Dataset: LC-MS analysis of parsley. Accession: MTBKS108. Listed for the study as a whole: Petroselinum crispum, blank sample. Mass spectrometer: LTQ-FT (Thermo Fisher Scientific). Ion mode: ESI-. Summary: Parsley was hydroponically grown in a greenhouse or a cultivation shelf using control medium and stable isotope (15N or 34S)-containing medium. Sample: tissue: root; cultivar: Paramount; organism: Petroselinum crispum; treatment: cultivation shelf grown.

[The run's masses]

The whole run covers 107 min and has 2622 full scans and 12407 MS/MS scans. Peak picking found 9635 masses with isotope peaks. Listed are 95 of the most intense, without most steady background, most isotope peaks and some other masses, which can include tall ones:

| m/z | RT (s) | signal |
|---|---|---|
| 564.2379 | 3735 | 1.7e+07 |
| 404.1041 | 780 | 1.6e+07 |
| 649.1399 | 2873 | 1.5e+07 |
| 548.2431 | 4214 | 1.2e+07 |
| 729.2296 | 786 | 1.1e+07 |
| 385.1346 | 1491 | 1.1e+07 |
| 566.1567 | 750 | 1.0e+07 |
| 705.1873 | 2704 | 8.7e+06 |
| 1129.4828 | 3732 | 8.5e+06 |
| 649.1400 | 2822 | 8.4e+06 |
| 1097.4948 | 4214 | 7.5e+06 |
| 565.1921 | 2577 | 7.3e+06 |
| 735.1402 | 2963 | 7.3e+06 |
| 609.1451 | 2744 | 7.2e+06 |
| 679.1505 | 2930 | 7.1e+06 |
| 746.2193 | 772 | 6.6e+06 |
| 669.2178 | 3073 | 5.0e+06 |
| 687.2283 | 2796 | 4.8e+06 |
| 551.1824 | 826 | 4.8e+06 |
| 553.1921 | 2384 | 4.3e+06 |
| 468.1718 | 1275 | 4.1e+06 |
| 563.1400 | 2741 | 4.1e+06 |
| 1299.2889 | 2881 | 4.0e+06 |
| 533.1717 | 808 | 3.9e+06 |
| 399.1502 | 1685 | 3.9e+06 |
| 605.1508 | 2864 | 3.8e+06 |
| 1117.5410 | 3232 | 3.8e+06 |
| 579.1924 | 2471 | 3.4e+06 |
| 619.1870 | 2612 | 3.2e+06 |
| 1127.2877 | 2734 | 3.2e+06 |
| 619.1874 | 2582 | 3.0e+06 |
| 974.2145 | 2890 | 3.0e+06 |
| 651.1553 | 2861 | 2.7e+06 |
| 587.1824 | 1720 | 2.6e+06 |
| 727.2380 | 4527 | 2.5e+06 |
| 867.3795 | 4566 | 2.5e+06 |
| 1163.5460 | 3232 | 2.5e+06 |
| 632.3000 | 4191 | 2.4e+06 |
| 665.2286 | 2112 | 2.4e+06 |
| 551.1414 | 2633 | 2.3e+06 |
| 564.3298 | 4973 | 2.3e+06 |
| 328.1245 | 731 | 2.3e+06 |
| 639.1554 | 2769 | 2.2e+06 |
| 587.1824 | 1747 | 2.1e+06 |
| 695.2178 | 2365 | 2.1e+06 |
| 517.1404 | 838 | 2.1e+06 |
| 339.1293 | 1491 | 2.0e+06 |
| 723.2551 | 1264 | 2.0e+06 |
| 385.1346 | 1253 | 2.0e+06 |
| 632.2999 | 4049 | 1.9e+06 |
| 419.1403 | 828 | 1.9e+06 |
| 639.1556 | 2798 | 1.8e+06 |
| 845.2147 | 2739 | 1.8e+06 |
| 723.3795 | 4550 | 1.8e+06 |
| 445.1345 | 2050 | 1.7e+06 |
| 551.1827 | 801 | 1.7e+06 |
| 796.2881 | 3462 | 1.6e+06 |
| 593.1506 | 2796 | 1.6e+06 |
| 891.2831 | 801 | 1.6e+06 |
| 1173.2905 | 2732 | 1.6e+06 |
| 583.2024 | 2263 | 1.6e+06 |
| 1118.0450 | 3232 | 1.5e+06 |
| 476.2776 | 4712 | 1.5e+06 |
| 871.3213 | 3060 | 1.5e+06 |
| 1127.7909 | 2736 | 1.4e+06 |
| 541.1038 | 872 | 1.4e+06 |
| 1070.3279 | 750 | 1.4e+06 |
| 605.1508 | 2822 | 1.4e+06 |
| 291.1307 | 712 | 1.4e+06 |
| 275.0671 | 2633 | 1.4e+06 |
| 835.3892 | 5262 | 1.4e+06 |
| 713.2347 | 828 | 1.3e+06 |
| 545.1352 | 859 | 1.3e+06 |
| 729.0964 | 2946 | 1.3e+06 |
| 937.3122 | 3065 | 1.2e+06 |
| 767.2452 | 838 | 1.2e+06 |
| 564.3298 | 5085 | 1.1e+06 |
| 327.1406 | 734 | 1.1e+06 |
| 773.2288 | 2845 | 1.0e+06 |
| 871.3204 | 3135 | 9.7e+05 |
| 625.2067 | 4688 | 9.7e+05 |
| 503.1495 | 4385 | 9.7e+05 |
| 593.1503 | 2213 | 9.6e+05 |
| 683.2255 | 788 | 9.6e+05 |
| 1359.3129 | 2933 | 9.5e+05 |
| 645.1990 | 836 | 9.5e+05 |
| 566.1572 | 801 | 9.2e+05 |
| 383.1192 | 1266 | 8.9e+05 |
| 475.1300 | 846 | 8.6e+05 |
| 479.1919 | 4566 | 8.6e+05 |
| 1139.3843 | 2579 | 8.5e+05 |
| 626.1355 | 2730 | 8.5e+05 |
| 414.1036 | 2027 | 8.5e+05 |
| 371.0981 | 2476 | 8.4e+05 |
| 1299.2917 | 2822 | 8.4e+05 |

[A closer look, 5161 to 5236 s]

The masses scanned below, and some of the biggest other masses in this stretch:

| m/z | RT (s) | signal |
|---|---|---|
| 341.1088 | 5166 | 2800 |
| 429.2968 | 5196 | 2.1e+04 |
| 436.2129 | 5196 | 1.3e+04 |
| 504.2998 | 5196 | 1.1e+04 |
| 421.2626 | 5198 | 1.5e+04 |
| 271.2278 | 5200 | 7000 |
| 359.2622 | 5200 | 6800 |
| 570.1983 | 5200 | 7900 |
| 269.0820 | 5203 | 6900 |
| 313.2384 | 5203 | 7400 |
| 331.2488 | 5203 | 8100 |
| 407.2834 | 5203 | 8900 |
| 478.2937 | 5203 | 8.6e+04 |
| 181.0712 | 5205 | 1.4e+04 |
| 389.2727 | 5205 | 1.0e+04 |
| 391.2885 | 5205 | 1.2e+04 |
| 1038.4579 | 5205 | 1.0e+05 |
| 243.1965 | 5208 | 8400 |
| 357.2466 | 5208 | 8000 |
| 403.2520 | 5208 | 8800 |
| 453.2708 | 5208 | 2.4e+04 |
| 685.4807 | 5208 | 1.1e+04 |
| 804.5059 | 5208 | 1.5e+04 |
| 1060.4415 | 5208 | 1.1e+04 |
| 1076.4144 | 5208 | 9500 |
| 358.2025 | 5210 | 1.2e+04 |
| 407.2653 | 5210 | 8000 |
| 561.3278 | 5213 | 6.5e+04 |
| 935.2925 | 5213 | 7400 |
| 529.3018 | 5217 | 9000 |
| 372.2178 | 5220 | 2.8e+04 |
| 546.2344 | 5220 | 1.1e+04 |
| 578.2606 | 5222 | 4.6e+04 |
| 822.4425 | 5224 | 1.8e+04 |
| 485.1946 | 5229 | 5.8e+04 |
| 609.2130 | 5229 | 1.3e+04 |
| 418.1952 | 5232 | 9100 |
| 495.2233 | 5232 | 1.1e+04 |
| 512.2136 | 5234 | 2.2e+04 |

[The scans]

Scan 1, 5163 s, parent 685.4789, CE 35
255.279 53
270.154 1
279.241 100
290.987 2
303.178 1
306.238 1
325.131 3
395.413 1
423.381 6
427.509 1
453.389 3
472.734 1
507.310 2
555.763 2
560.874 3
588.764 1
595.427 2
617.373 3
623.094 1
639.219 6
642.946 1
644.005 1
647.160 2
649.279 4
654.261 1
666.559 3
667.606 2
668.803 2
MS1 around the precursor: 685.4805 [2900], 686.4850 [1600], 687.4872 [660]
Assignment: Tentative composition C38H70O8P-. This scan alone may not settle the call. Much of the strong signal is not assigned to this ion.

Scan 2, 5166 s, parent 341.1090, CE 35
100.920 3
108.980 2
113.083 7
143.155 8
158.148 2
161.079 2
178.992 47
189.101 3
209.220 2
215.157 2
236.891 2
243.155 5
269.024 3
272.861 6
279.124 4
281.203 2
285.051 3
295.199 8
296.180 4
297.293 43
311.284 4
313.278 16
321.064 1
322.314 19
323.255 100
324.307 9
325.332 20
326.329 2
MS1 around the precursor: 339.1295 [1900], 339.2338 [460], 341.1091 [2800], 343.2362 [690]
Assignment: No confident match or formula.

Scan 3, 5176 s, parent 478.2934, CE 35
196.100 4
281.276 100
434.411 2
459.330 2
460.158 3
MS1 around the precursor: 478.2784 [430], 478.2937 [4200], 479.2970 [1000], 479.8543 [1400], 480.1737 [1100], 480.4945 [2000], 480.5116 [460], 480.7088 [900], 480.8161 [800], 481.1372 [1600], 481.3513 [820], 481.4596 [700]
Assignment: Tentative composition C23H45NO7P-. This scan alone may not settle the call.

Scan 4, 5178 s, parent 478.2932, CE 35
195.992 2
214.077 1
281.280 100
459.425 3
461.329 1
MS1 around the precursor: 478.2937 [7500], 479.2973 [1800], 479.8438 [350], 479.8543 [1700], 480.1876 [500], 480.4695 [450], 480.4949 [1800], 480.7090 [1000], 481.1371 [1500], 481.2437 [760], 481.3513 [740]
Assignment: Tentative composition C23H45NO7P-. This scan alone may not settle the call.

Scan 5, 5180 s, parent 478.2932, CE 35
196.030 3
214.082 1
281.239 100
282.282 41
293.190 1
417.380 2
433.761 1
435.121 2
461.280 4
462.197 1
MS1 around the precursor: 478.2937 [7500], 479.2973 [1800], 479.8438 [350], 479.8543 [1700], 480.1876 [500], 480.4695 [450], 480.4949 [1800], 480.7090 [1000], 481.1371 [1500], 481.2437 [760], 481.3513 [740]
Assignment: Tentative composition C23H45NO7P-. This scan alone may not settle the call.

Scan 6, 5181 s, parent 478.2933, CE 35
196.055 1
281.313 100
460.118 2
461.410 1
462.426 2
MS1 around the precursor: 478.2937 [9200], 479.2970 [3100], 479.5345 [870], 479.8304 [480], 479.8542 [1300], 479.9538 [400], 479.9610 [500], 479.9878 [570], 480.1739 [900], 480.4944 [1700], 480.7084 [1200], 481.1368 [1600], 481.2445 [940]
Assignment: Tentative composition C23H45NO7P-. This scan alone may not settle the call.

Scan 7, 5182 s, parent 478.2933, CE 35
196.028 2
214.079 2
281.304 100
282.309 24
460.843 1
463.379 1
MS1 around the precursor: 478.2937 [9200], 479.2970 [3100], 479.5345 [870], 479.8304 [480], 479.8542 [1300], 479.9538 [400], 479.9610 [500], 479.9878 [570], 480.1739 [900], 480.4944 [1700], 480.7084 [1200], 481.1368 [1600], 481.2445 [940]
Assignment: Tentative composition C23H45NO7P-. This scan alone may not settle the call.

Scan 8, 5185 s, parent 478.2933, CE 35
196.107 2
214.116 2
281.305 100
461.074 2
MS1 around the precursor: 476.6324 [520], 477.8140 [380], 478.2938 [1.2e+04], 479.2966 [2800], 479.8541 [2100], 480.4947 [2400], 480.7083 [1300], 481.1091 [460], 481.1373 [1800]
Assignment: Tentative composition C23H45NO7P-. This scan alone may not settle the call.

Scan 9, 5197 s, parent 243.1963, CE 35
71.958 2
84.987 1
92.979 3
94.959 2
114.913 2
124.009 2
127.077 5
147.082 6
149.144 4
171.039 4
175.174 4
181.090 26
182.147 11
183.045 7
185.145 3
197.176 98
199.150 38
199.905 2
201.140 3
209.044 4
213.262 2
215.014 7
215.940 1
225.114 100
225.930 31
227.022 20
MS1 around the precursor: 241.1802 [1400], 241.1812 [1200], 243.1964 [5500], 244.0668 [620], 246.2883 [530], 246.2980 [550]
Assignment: Tentative composition C14H27O3-. Much of the strong signal is not assigned to this ion.

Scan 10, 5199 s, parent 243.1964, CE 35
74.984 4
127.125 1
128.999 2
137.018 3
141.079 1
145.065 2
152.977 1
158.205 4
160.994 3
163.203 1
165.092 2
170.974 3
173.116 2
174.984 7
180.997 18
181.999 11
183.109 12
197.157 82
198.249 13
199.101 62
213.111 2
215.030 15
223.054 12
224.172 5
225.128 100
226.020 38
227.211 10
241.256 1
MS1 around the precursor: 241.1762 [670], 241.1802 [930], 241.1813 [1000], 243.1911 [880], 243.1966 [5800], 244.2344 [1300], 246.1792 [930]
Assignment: Tentative composition C14H27O3-. Much of the strong signal is not assigned to this ion.

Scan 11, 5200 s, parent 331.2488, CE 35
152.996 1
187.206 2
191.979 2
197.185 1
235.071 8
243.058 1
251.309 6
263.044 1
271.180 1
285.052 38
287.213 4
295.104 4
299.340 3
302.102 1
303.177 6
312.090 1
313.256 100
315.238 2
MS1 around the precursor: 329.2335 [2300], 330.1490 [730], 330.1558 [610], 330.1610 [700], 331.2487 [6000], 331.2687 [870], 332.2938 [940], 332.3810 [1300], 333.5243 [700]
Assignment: Tentative composition C18H35O5-. Another ion of the same compound would help confirm this. Much of the strong signal is not assigned to this ion.

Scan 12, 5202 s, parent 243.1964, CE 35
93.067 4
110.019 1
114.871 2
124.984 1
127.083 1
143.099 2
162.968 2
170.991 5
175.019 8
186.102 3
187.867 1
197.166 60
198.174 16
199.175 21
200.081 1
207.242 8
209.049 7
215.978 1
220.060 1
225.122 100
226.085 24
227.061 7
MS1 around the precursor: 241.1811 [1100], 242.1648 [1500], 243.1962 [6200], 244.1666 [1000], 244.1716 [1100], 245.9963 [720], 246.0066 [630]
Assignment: Tentative composition C14H27O3-. Much of the strong signal is not assigned to this ion.

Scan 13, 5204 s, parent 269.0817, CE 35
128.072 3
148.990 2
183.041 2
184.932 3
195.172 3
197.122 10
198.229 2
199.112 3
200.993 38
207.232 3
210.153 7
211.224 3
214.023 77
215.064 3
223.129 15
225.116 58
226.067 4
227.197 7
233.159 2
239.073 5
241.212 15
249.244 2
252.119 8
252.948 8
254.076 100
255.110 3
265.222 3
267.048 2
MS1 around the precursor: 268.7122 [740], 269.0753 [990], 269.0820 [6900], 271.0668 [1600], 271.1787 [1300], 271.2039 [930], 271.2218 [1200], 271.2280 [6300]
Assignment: Tentative composition C16H13O4-. Much of the strong signal is not assigned to this ion.

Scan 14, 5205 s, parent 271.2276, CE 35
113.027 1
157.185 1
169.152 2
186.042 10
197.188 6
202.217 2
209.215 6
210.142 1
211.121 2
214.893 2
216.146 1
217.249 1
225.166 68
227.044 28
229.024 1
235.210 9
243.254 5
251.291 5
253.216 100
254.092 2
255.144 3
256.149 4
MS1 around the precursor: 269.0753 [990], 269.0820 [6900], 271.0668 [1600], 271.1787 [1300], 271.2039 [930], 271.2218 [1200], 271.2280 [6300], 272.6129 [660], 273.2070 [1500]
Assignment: Ion formula C16H31O3-; adduct and structure open. Confidence 0.91.
Structure candidates for C16H32O3 [M-H]-, most likely first: Hexadecanoic acid, 8-hydroxy-, (S)-, CCCCCCCCC(O)CCCCCCC(=O)O, p=8% | Jalapinolic acid, CCCCCC(O)CCCCCCCCCC(=O)O, p=6% | 6-hydroxyhexadecanoic acid, CCCCCCCCCCC(O)CCCCC(=O)O, p=5% | 7-hydroxyhexadecanoic acid, CCCCCCCCCC(O)CCCCCC(=O)O, p=5% | 10-hydroxypalmitic acid, CCCCCCC(O)CCCCCCCCC(=O)O, p=4% | other, p=72%
Annotated peaks: 253.216 = C16H29O2-

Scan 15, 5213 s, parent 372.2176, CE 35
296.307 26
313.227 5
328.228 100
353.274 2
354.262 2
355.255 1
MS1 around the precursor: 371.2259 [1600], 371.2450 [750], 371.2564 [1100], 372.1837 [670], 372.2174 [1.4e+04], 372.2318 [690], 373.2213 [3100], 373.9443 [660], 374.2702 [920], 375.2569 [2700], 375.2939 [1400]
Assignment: Tentative composition C22H30NO4-. Confidence 0.59.
Annotated peaks: 328.228 = C21H30NO2-

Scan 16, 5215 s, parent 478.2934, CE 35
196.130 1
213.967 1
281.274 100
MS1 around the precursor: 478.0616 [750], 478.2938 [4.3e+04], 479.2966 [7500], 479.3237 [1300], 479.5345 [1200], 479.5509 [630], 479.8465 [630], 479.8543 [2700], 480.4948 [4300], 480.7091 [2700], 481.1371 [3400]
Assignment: Tentative composition C23H45NO7P-. This scan alone may not settle the call.

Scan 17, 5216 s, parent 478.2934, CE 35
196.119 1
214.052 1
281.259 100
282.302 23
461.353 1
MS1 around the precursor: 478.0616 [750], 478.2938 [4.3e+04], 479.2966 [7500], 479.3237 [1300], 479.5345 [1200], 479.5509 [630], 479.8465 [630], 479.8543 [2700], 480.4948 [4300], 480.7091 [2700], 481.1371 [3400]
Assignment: Tentative composition C23H45NO7P-. This scan alone may not settle the call.

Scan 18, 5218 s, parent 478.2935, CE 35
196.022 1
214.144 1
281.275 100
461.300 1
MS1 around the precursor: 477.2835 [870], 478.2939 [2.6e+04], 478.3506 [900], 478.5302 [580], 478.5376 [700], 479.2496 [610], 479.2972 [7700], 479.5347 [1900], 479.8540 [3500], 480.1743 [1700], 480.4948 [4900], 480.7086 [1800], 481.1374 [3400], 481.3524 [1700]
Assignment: Tentative composition C23H45NO7P-. This scan alone may not settle the call.

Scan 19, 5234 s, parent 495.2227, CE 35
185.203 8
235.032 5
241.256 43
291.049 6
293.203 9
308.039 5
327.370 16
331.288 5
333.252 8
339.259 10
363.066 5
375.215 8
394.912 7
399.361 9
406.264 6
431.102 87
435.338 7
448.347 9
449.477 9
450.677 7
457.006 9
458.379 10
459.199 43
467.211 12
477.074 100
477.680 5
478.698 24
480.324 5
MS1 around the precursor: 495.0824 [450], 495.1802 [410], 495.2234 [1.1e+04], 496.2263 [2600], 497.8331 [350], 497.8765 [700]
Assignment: Tentative composition C25H35O10-. Much of the strong signal is not assigned to this ion.

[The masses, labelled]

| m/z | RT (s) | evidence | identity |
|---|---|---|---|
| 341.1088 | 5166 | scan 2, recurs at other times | not assigned (perhaps background, or a peak's tail) |
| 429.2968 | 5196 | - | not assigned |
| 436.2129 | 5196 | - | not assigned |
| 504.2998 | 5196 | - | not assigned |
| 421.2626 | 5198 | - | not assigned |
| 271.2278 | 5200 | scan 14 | C16H31O3- |
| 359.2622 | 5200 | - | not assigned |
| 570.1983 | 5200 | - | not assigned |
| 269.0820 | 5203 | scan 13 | tentatively C16H13O4- (the spectrum may be mixed) |
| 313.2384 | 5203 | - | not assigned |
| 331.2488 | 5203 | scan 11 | tentatively C18H35O5- (the spectrum may be mixed) |
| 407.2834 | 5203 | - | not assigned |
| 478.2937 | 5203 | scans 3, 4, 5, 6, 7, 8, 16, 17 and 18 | tentatively C23H45NO7P- |
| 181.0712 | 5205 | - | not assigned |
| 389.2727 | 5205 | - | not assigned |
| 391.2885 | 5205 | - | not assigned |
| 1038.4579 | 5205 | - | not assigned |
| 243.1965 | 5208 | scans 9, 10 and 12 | tentatively C14H27O3- (the spectrum may be mixed) |
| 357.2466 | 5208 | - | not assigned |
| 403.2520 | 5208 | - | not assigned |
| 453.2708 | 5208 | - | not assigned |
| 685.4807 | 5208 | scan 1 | tentatively C38H70O8P- (the spectrum may be mixed) |
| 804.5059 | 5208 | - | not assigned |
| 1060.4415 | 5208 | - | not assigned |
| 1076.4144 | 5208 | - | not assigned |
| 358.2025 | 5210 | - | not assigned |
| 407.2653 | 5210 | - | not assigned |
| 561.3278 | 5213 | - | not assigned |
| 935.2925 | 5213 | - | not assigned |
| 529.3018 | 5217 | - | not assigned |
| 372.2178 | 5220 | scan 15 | tentatively C22H30NO4- |
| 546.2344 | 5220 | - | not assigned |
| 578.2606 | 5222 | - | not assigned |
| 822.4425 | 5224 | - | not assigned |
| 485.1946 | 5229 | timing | probably [M+Cl]- of the molecule that gives 495.2233 (tentatively C24H34O8) |
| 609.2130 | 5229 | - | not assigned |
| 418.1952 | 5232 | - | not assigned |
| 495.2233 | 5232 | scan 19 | tentatively C25H35O10- (the spectrum may be mixed), which with 485.1946 and 512.2136 fits [M+HCOO]- of C24H34O8 |
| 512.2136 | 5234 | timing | probably [M+NO3]- of the molecule that gives 495.2233 (tentatively C24H34O8) |

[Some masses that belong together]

- At 5232 s, 3 masses probably come from one molecule, C24H34O8: 495.2233 [M+HCOO]-, 485.1946 [M+Cl]- and 512.2136 [M+NO3]-.